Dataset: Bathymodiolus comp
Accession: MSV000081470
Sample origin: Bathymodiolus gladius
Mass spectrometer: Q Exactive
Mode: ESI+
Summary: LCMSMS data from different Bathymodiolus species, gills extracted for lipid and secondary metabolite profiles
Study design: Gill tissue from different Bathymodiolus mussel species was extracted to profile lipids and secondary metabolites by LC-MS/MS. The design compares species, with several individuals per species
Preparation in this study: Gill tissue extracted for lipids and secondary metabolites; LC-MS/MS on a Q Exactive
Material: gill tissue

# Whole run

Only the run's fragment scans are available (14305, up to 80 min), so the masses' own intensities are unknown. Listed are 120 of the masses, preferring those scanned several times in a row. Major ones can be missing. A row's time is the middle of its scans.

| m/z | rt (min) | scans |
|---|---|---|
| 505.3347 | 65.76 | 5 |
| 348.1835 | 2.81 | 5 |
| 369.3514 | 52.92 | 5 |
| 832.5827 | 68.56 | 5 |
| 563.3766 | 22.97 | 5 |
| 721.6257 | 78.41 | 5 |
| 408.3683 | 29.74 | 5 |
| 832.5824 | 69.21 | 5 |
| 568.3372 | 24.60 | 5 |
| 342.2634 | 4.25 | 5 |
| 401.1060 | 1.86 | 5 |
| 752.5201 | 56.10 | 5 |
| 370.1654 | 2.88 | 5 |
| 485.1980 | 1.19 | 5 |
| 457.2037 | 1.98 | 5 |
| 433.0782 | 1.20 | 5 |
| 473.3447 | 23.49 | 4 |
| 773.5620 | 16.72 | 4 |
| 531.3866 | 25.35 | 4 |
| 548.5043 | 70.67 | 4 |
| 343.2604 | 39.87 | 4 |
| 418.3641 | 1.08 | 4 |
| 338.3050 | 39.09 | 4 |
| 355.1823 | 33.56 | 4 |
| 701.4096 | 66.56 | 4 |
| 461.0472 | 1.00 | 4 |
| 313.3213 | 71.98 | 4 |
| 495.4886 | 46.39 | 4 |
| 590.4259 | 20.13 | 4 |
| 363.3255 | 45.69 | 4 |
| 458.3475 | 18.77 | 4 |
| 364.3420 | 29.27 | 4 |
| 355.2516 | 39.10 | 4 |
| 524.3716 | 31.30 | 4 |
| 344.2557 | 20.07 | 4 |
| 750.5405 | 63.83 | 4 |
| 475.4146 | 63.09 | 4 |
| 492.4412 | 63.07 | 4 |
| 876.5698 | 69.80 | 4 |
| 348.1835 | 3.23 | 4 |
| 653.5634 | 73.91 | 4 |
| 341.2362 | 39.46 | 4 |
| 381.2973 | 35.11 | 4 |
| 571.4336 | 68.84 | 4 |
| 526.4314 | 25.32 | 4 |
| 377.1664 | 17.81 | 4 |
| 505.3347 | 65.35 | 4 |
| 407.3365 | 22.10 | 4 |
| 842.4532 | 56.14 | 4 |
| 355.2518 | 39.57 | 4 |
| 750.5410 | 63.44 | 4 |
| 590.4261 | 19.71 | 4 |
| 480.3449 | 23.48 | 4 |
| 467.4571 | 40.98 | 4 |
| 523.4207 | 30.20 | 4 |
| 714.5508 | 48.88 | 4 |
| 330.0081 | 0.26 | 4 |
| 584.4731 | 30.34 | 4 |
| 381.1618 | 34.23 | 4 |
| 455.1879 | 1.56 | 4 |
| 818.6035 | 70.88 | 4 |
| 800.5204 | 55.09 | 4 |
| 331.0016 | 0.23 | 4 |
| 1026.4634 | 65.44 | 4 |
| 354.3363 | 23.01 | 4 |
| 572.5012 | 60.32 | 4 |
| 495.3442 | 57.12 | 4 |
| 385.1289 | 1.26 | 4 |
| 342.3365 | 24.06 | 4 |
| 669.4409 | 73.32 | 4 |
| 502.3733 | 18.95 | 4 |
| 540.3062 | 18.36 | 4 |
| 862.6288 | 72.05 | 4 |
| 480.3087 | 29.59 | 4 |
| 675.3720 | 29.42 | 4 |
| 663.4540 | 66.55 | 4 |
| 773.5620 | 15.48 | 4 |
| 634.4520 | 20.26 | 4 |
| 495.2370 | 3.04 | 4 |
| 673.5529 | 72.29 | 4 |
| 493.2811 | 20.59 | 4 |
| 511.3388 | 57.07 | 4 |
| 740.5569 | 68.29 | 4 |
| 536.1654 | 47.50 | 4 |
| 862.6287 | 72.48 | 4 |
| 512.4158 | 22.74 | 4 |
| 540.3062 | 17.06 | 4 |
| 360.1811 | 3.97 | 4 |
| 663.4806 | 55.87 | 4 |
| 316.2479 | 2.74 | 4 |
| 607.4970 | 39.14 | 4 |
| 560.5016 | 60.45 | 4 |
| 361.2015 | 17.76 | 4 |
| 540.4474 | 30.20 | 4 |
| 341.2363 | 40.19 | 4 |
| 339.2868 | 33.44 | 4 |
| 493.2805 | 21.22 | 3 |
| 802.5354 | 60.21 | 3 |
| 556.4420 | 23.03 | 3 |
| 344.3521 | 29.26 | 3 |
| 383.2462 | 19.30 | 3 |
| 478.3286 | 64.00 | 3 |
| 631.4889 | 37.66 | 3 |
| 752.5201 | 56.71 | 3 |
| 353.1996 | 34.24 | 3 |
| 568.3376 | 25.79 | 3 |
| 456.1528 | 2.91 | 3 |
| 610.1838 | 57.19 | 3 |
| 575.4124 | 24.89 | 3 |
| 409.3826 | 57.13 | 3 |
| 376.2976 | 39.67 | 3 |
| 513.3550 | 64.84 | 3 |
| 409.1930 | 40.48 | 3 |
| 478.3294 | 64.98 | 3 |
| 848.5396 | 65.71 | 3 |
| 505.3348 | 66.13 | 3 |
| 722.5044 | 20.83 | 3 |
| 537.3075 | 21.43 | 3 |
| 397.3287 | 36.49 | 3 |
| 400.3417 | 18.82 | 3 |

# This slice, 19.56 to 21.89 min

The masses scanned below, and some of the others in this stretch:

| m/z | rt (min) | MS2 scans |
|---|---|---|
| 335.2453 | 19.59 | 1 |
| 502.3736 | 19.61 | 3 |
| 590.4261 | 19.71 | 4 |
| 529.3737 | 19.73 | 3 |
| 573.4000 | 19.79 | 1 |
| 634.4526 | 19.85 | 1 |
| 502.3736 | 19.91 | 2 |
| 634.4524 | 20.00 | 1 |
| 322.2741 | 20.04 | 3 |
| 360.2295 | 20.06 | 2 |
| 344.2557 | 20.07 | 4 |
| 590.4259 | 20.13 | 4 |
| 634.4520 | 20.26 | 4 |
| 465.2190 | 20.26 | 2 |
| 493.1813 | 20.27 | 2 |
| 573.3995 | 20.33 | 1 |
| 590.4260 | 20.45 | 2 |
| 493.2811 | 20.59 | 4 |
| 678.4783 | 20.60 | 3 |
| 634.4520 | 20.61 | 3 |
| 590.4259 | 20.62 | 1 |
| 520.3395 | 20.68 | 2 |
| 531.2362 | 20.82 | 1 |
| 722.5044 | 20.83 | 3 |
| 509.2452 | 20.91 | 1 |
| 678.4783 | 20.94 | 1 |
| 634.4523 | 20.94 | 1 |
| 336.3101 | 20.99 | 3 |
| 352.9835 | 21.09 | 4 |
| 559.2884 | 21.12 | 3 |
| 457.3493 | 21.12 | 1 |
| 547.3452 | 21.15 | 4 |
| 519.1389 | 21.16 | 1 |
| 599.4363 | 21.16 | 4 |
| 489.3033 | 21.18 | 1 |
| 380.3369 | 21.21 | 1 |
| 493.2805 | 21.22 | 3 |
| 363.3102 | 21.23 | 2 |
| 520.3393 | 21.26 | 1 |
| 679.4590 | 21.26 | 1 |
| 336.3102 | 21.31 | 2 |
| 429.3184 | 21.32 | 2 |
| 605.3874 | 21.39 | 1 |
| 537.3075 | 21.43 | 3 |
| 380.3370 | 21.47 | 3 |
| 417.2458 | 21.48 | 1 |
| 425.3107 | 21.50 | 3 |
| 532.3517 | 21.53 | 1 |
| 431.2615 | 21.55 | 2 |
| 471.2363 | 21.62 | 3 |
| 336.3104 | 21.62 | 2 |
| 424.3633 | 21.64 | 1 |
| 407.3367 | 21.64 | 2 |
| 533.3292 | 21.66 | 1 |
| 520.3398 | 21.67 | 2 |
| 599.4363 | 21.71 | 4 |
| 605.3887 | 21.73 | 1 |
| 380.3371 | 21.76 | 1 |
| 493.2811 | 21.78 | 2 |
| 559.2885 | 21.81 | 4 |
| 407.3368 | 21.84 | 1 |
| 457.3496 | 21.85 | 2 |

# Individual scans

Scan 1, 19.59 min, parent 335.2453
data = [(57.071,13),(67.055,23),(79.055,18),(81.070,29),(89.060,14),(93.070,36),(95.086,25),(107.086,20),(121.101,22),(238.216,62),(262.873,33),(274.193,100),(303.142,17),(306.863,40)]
By mass alone: 121.101 C9H13+, 107.086 C8H11+, 95.086 C7H11+, 93.070 C7H9+, 89.060 C4H9O2+, 81.070 C6H9+, 79.055 C6H7+, 67.055 C5H7+.

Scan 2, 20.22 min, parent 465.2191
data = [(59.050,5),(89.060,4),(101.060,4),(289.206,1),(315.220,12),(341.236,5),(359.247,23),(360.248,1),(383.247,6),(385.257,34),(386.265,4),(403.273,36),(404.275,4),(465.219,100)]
By mass alone: 101.060 C5H9O2+, 89.060 C4H9O2+.

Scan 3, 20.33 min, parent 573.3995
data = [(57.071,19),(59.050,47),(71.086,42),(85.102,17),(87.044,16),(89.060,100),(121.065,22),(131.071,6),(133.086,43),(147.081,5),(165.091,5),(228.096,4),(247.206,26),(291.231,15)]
Tentatively CCCCCCCCCc1ccc(OCCOCCOCCOCCOCCOCCOCCOCCO)cc1 or a related isomer (C31H56O9, [M+H]+).
Annotated peaks: 57.071: C4H9+; 59.050: C3H7O+; 71.086: C5H11+; 85.102: C6H13+; 87.044: C4H7O2+; 121.065: C8H9O+; 131.071: C6H11O3+; 147.081: C10H11O+; 165.091: C10H13O2+; 247.206: C17H27O+
Possible structures for C31H56O9 [M+H]+ (probability): CCCCCCCCCc1ccc(OCCOCCOCCOCCOCCOCCOCCOCCO)cc1, p=0.36; CCCCCCC(C)(C)c1ccc(OCCOCCOCCOCCOCCOCCOCCOCCO)cc1, p=0.04; CCCCC(CCCC)c1ccc(OCCOCCOCCOCCOCCOCCOCCOCCO)cc1, p=0.03; something else, p=0.57

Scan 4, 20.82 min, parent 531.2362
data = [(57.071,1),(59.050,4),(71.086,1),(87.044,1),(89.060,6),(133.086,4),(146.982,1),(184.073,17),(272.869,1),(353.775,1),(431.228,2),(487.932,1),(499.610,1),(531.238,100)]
By mass alone: 89.060 C4H9O2+, 87.044 C4H7O2+, 71.086 C5H11+, 59.050 C3H7O+. Commonly read as 89.060 (polyethylene glycol unit), though other structures fit.

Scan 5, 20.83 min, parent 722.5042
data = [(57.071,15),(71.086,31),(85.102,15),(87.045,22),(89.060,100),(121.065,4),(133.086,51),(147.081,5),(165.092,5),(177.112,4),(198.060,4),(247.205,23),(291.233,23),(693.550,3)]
Tentatively CCCCCCCCCc1ccc(OCCOCCOCCOCCOCCOCCOCCOCCOCCOCCOCCO)cc1 or a related isomer (C37H68O12, [M+NH4]+).
Annotated peaks: 57.071: C4H9+; 71.086: C5H11+; 85.102: C6H13+; 87.045: C4H7O2+; 89.060: C4H9O2+; 121.065: C8H9O+; 133.086: C6H13O3+; 147.081: C10H11O+; 165.092: C10H13O2+; 177.112: C8H17O4+; 291.233: C19H31O2+
Possible structures for C37H68O12 [M+NH4]+ (probability): CCCCCCCCCc1ccc(OCCOCCOCCOCCOCCOCCOCCOCCOCCOCCOCCO)cc1, p=0.37; CCCCCCC(C)(C)c1ccc(OCCOCCOCCOCCOCCOCCOCCOCCOCCOCCOCCO)cc1, p=0.11; CCC(C)CCC(CC)c1ccc(OCCOCCOCCOCCOCCOCCOCCOCCOCCOCCOCCO)cc1, p=0.06; something else, p=0.46

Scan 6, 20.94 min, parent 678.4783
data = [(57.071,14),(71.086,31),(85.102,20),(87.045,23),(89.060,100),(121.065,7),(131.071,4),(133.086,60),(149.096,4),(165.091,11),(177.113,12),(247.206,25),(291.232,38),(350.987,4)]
Likely formula C35H64O11 ([M+NH4]+, ion C35H68NO11+). Likely class: Phenol ethers.
Annotated peaks: 57.071: C4H9+; 71.086: C5H11+; 85.102: C6H13+; 87.045: C4H7O2+; 89.060: C4H9O2+; 121.065: C8H9O+; 131.071: C6H11O3+; 133.086: C6H13O3+; 149.096: C10H13O+; 165.091: C10H13O2+; 177.113: C8H17O4+; 247.206: C17H27O+
Possible structures for C35H64O11 [M+NH4]+ (probability): CCCCCCCCCc1ccc(OCCOCCOCCOCCOCCOCCOCCOCCOCCOCCO)cc1, p=0.29; CCCCCCC(C)(C)c1ccc(OCCOCCOCCOCCOCCOCCOCCOCCOCCOCCO)cc1, p=0.14; CC(C)C(C)CC(C)(C)c1ccc(OCCOCCOCCOCCOCCOCCOCCOCCOCCOCCO)cc1, p=0.06; CC(C)CCCCCCc1ccc(OCCOCCOCCOCCOCCOCCOCCOCCOCCOCCO)cc1, p=0.03; something else, p=0.48

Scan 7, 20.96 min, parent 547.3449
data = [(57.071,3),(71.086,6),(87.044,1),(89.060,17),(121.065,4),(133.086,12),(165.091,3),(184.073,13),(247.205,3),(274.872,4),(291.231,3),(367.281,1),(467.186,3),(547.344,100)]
By mass alone: 133.086 C6H13O3+, 121.065 C8H9O+, 89.060 C4H9O2+, 87.044 C4H7O2+, 71.086 C5H11+. Commonly read as 133.086 (polyethylene glycol unit), 89.060 (polyethylene glycol unit), though other structures fit.

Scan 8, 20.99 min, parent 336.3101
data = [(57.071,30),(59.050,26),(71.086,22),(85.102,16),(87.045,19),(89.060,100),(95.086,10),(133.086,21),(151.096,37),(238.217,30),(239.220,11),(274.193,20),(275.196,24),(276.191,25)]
Tentative composition C18H42NO4+.
Annotated peaks: 57.071: C4H9+; 59.050: C3H7O+; 71.086: C5H11+; 85.102: C6H13+; 87.045: C4H7O2+; 95.086: C7H11+; 151.096: C6H15O4+ (loss of C12H27N); 238.217: C15H28NO+

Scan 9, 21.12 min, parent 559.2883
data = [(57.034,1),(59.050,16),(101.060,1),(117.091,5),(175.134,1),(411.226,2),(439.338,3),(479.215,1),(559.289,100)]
By mass alone: 117.091 C6H13O2+, 57.034 C3H5O+.

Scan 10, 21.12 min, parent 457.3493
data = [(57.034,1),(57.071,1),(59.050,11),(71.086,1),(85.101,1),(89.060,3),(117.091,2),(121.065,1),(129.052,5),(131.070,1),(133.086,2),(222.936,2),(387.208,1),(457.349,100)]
By mass alone: 131.070 C6H11O3+, 121.065 C8H9O+, 117.091 C6H13O2+, 89.060 C4H9O2+, 85.101 C6H13+, 71.086 C5H11+. Commonly read as 89.060 (polyethylene glycol unit), though other structures fit.

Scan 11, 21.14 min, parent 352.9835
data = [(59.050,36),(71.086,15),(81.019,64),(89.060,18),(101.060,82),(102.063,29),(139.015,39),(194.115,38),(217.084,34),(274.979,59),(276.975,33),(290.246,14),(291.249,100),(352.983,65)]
By mass alone: 101.060 C5H9O2+, 89.060 C4H9O2+, 71.086 C5H11+. Commonly read as 89.060 (polyethylene glycol unit), though other structures fit.

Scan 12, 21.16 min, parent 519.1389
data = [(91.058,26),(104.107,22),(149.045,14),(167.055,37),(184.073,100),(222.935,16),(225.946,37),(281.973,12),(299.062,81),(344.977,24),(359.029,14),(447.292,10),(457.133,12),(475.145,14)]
Reads as siloxane background ion.

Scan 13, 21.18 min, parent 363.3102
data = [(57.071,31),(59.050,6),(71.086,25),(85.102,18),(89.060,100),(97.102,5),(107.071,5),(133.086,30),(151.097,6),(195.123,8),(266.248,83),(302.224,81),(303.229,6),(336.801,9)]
Likely 3,6,9,12-Tetraoxatetracosan-1-ol, CCCCCCCCCCCCOCCOCCOCCOCCO or a close isomer (C20H42O5, [M+H]+).
Annotated peaks: 57.071: C4H9+; 59.050: C3H7O+; 71.086: C5H11+; 85.102: C6H13+; 97.102: C7H13+; 107.071: C4H11O3+; 151.097: C6H15O4+; 195.123: C8H19O5+ (loss of C12H24)
Possible structures for C20H42O5 [M+H]+ (probability): 3,6,9,12-Tetraoxatetracosan-1-ol, CCCCCCCCCCCCOCCOCCOCCOCCO, p=0.27; something else, p=0.73

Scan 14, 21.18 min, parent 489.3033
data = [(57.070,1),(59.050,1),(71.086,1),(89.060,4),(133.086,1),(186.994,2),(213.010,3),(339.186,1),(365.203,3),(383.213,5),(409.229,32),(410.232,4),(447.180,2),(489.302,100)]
Ion formula C23H46NaO9+; adduct and structure open. Another ion of the same compound would help confirm this.

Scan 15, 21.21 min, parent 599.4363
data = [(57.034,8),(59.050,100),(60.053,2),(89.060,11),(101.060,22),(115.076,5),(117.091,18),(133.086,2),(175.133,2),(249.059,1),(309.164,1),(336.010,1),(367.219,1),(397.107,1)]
Tentatively CC(O)COC(C)COC(C)COC(C)COC(C)COCC(C)OCC(C)OCC(C)OCC(C)OCC(C)O or a related isomer (C30H62O11, [M+H]+).
Annotated peaks: 57.034: C3H5O+; 59.050: C3H7O+; 89.060: C4H9O2+; 101.060: C5H9O2+; 115.076: C6H11O2+; 117.091: C6H13O2+

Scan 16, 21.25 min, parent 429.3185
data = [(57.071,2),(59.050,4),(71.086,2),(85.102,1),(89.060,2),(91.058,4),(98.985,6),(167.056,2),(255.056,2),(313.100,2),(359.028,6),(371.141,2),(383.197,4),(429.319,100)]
Ion formula C22H46NaO6+; adduct and structure open. Another ion of the same compound would help confirm this.

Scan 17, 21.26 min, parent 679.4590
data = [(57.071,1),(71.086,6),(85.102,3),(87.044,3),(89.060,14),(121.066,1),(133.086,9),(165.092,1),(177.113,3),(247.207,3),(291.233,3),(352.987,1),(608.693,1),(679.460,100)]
Tentatively PPG (11), CC(O)COC(C)COC(C)COC(C)COC(C)COC(C)COC(C)COC(C)COC(C)COC(C)COC(C)CO (C33H68O12, [M+Na]+). Another ion of the same compound would help confirm this.
Annotated peaks: 57.071: C4H9+; 71.086: C5H11+; 85.102: C6H13+; 87.044: C4H7O2+; 89.060: C4H9O2+; 121.066: C8H9O+; 133.086: C6H13O3+; 165.092: C10H13O2+; 177.113: C8H17O4+; 247.207: C17H27O+; 291.233: C19H31O2+; 679.460: precursor

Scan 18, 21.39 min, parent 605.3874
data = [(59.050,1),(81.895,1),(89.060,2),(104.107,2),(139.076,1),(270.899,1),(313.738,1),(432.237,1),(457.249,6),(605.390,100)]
By mass alone: 139.076 C8H11O2+, 104.107 C5H14NO+, 89.060 C4H9O2+, 59.050 C3H7O+. Commonly read as 104.107 (choline), 89.060 (polyethylene glycol unit), though other structures fit.

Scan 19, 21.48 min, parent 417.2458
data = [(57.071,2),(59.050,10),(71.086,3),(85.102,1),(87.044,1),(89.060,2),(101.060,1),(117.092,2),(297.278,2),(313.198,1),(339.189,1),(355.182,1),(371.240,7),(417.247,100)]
By mass alone: 117.092 C6H13O2+, 101.060 C5H9O2+, 89.060 C4H9O2+, 87.044 C4H7O2+, 85.102 C6H13+, 71.086 C5H11+. Commonly read as 89.060 (polyethylene glycol unit), though other structures fit.

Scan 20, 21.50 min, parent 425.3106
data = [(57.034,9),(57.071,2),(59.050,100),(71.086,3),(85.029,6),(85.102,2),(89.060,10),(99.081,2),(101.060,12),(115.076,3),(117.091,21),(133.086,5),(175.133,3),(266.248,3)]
[M+H]+ of C21H44O8, probably PPG (7), CC(O)COC(C)COC(C)COC(C)COC(C)COC(C)COC(C)CO.
Annotated peaks: 57.034: C3H5O+; 59.050: C3H7O+; 85.029: C4H5O2+; 89.060: C4H9O2+ (*COC(C)CO); 101.060: C5H9O2+; 117.091: C6H13O2+; 133.086: C6H13O3+
Possible structures for C21H44O8 [M+H]+ (probability): PPG (7), CC(O)COC(C)COC(C)COC(C)COC(C)COC(C)COC(C)CO, p=0.71; something else, p=0.29

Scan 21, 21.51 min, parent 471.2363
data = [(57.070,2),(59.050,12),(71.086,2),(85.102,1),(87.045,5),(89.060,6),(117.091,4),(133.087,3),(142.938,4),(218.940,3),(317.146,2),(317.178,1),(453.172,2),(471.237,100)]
By mass alone: 133.087 C6H13O3+, 117.091 C6H13O2+, 89.060 C4H9O2+, 87.045 C4H7O2+, 85.102 C6H13+, 71.086 C5H11+, 57.070 C4H9+. Commonly read as 133.087 (polyethylene glycol unit), 89.060 (polyethylene glycol unit), though other structures fit.

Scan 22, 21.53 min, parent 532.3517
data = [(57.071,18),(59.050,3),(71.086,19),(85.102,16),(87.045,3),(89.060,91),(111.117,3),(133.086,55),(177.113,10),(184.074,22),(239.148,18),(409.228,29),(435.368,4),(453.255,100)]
Tentative composition C24H54NO9S+. The call may need more than this one scan.
Annotated peaks: 57.071: C4H9+; 71.086: C5H11+; 85.102: C6H13+; 89.060: C4H9O2+; 133.086: C6H13O3+; 177.113: C8H17O4+; 239.148: C14H23OS+

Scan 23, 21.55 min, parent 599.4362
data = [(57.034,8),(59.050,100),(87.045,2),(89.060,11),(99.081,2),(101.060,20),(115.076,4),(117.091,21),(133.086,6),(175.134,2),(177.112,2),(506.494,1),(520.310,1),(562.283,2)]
Tentatively CC(O)COC(C)COC(C)COC(C)COC(C)COCC(C)OCC(C)OCC(C)OCC(C)OCC(C)O or a related isomer (C30H62O11, [M+H]+).
Annotated peaks: 57.034: C3H5O+; 59.050: C3H7O+; 89.060: C4H9O2+; 101.060: C5H9O2+; 115.076: C6H11O2+; 117.091: C6H13O2+; 133.086: C6H13O3+

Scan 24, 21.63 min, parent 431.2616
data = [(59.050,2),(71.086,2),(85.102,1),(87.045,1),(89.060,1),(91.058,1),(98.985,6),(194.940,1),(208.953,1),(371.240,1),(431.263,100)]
Likely formula C20H40O8 ([M+Na]+, ion C20H40NaO8+). Another ion of the same compound would help confirm this.
Annotated peaks: 59.050: C3H7O+; 71.086: C5H11+; 85.102: C6H13+; 87.045: C4H7O2+; 89.060: C4H9O2+; 431.263: precursor

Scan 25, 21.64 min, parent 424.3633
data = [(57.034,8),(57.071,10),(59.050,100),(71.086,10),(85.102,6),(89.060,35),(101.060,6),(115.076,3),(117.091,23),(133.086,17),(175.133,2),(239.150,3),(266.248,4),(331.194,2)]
Tentative composition C22H50NO6+. Another ion of the same compound would help confirm this.
Annotated peaks: 57.034: C3H5O+; 57.071: C4H9+; 59.050: C3H7O+; 71.086: C5H11+; 85.102: C6H13+; 101.060: C5H9O2+; 117.091: C6H13O2+

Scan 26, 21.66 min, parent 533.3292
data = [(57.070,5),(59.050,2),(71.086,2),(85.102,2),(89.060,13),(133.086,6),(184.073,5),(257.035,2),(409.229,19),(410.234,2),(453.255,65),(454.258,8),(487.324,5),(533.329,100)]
By mass alone: 89.060 C4H9O2+, 57.070 C4H9+. Commonly read as 89.060 (polyethylene glycol unit), though other structures fit.

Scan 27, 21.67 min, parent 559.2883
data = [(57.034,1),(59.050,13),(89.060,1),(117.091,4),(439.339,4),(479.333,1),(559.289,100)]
By mass alone: 117.091 C6H13O2+, 89.060 C4H9O2+.

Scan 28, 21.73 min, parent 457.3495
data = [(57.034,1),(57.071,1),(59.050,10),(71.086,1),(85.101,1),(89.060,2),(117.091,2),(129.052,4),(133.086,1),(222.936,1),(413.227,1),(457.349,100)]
By mass alone: 117.091 C6H13O2+, 89.060 C4H9O2+, 85.101 C6H13+, 71.086 C5H11+, 57.034 C3H5O+. Commonly read as 89.060 (polyethylene glycol unit), though other structures fit.

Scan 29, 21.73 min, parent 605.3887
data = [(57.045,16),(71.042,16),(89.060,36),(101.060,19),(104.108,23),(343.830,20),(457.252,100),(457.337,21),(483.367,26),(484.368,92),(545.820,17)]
By mass alone: 104.108 C5H14NO+, 101.060 C5H9O2+, 89.060 C4H9O2+. Commonly read as 104.108 (choline), 89.060 (polyethylene glycol unit), though other structures fit.

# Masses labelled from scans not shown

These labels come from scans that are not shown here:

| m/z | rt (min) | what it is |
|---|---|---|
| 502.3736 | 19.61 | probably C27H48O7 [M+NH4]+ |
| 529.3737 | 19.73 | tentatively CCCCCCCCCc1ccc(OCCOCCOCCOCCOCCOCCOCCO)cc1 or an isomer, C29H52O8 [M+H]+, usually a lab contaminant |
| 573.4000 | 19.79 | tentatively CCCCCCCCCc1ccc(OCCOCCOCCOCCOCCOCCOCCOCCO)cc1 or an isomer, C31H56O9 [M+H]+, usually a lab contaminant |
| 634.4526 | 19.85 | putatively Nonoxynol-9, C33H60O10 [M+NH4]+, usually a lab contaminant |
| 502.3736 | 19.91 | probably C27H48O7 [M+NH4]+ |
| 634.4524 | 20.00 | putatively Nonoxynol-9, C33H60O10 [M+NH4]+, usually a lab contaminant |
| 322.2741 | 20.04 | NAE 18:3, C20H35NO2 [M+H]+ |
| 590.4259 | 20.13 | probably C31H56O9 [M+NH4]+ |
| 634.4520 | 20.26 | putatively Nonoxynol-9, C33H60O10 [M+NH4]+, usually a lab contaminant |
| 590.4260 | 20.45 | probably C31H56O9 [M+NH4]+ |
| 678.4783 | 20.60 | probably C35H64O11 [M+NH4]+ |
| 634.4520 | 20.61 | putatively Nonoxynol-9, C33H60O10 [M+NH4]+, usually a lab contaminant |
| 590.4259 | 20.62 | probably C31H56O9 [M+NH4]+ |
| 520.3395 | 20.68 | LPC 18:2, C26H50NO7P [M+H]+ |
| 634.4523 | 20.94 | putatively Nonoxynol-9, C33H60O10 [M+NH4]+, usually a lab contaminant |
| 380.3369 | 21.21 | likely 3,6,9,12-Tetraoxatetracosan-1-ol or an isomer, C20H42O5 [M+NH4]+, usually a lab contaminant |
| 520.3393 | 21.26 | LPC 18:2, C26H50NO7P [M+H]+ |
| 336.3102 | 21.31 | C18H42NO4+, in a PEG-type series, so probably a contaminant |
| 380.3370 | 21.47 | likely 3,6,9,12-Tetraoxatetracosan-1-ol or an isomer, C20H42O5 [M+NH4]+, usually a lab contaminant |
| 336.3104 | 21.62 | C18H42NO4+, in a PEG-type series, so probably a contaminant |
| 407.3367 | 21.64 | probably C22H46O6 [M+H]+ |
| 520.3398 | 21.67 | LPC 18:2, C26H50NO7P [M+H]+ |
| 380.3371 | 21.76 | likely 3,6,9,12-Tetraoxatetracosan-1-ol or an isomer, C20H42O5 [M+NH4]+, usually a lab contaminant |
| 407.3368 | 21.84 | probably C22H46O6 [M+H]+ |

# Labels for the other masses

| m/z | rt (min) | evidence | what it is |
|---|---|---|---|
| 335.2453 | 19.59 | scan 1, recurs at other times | unassigned (perhaps background, or a peak's tail) |
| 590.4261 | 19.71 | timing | probably [M+NH4]+ of the molecule that gives 573.4000 (tentatively CCCCCCCCCc1ccc(OCCOCCOCCOCCOCCOCCOCCOCCO)cc1 or an isomer), usually a lab contaminant |
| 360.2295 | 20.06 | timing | probably [M+K]+ of the molecule that gives 322.2741 (NAE 18:3) |
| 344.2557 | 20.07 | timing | probably [M+Na]+ of the molecule that gives 322.2741 (NAE 18:3) |
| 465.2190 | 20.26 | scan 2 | unassigned |
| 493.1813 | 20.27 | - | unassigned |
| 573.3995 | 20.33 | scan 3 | tentatively CCCCCCCCCc1ccc(OCCOCCOCCOCCOCCOCCOCCOCCO)cc1 or an isomer, C31H56O9 [M+H]+, usually a lab contaminant |
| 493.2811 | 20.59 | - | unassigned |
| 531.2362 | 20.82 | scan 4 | unassigned |
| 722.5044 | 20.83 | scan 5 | tentatively CCCCCCCCCc1ccc(OCCOCCOCCOCCOCCOCCOCCOCCOCCOCCOCCO)cc1 or an isomer, C37H68O12 [M+NH4]+, usually a lab contaminant |
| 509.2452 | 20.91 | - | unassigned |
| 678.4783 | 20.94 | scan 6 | probably C35H64O11 [M+NH4]+ |
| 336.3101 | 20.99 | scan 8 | tentatively C18H42NO4+, in a PEG-type series, so probably a contaminant |
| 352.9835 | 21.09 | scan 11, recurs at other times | unassigned (perhaps background, or a peak's tail) |
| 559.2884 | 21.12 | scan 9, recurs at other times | unassigned (perhaps background, or a peak's tail) |
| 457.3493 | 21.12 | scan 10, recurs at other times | unassigned (perhaps background, or a peak's tail) |
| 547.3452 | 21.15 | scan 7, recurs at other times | unassigned (perhaps background, or a peak's tail) |
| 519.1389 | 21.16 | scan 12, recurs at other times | probably a siloxane background ion (perhaps background, or a peak's tail) |
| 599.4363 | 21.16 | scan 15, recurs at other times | tentatively CC(O)COC(C)COC(C)COC(C)COC(C)COCC(C)OCC(C)OCC(C)OCC(C)OCC(C)O or an isomer, C30H62O11 [M+H]+, usually a lab contaminant (perhaps background, or a peak's tail) |
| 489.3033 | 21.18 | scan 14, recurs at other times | probably C23H46NaO9+ (perhaps background, or a peak's tail) |
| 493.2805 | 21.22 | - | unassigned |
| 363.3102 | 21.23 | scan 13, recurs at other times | likely 3,6,9,12-Tetraoxatetracosan-1-ol or an isomer, C20H42O5 [M+H]+, usually a lab contaminant (perhaps background, or a peak's tail) |
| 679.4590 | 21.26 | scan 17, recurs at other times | tentatively PPG (11), C33H68O12 [M+Na]+, usually a lab contaminant (perhaps background, or a peak's tail) |
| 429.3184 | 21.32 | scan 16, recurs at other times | probably C22H46NaO6+ (perhaps background, or a peak's tail) |
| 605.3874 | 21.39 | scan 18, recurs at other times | unassigned (perhaps background, or a peak's tail) |
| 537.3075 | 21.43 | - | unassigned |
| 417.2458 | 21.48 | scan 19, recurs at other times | unassigned (perhaps background, or a peak's tail) |
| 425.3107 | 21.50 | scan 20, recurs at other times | likely PPG (7), C21H44O8 [M+H]+, usually a lab contaminant (perhaps background, or a peak's tail) |
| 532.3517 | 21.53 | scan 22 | tentatively C24H54NO9S+ |
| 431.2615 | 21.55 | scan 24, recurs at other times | probably C20H40O8 [M+Na]+ (perhaps background, or a peak's tail) |
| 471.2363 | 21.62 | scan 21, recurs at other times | unassigned (perhaps background, or a peak's tail) |
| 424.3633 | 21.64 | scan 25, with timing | probably [M+NH4]+ of the molecule that gives 407.3367 (C22H46O6) |
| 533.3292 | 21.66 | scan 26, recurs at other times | unassigned (perhaps background, or a peak's tail) |
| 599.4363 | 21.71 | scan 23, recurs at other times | tentatively CC(O)COC(C)COC(C)COC(C)COC(C)COCC(C)OCC(C)OCC(C)OCC(C)OCC(C)O or an isomer, C30H62O11 [M+H]+, usually a lab contaminant (perhaps background, or a peak's tail) |
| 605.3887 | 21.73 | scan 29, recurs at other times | unassigned (perhaps background, or a peak's tail) |
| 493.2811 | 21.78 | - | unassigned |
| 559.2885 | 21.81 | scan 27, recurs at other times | unassigned (perhaps background, or a peak's tail) |
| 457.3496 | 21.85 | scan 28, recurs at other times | unassigned (perhaps background, or a peak's tail) |

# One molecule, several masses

- At 19.79 min, 2 masses probably come from one molecule, tentatively CCCCCCCCCc1ccc(OCCOCCOCCOCCOCCOCCOCCOCCO)cc1 or an isomer (C31H56O9), usually a lab contaminant: 573.4000 [M+H]+ and 590.4261 [M+NH4]+.
- At 20.04 min, 3 masses probably come from one molecule, NAE 18:3 (C20H35NO2): 322.2741 [M+H]+, 344.2557 [M+Na]+ and 360.2295 [M+K]+.
- At 21.64 min, 2 masses probably come from one molecule, C22H46O6: 407.3367 [M+H]+ and 424.3633 [M+NH4]+.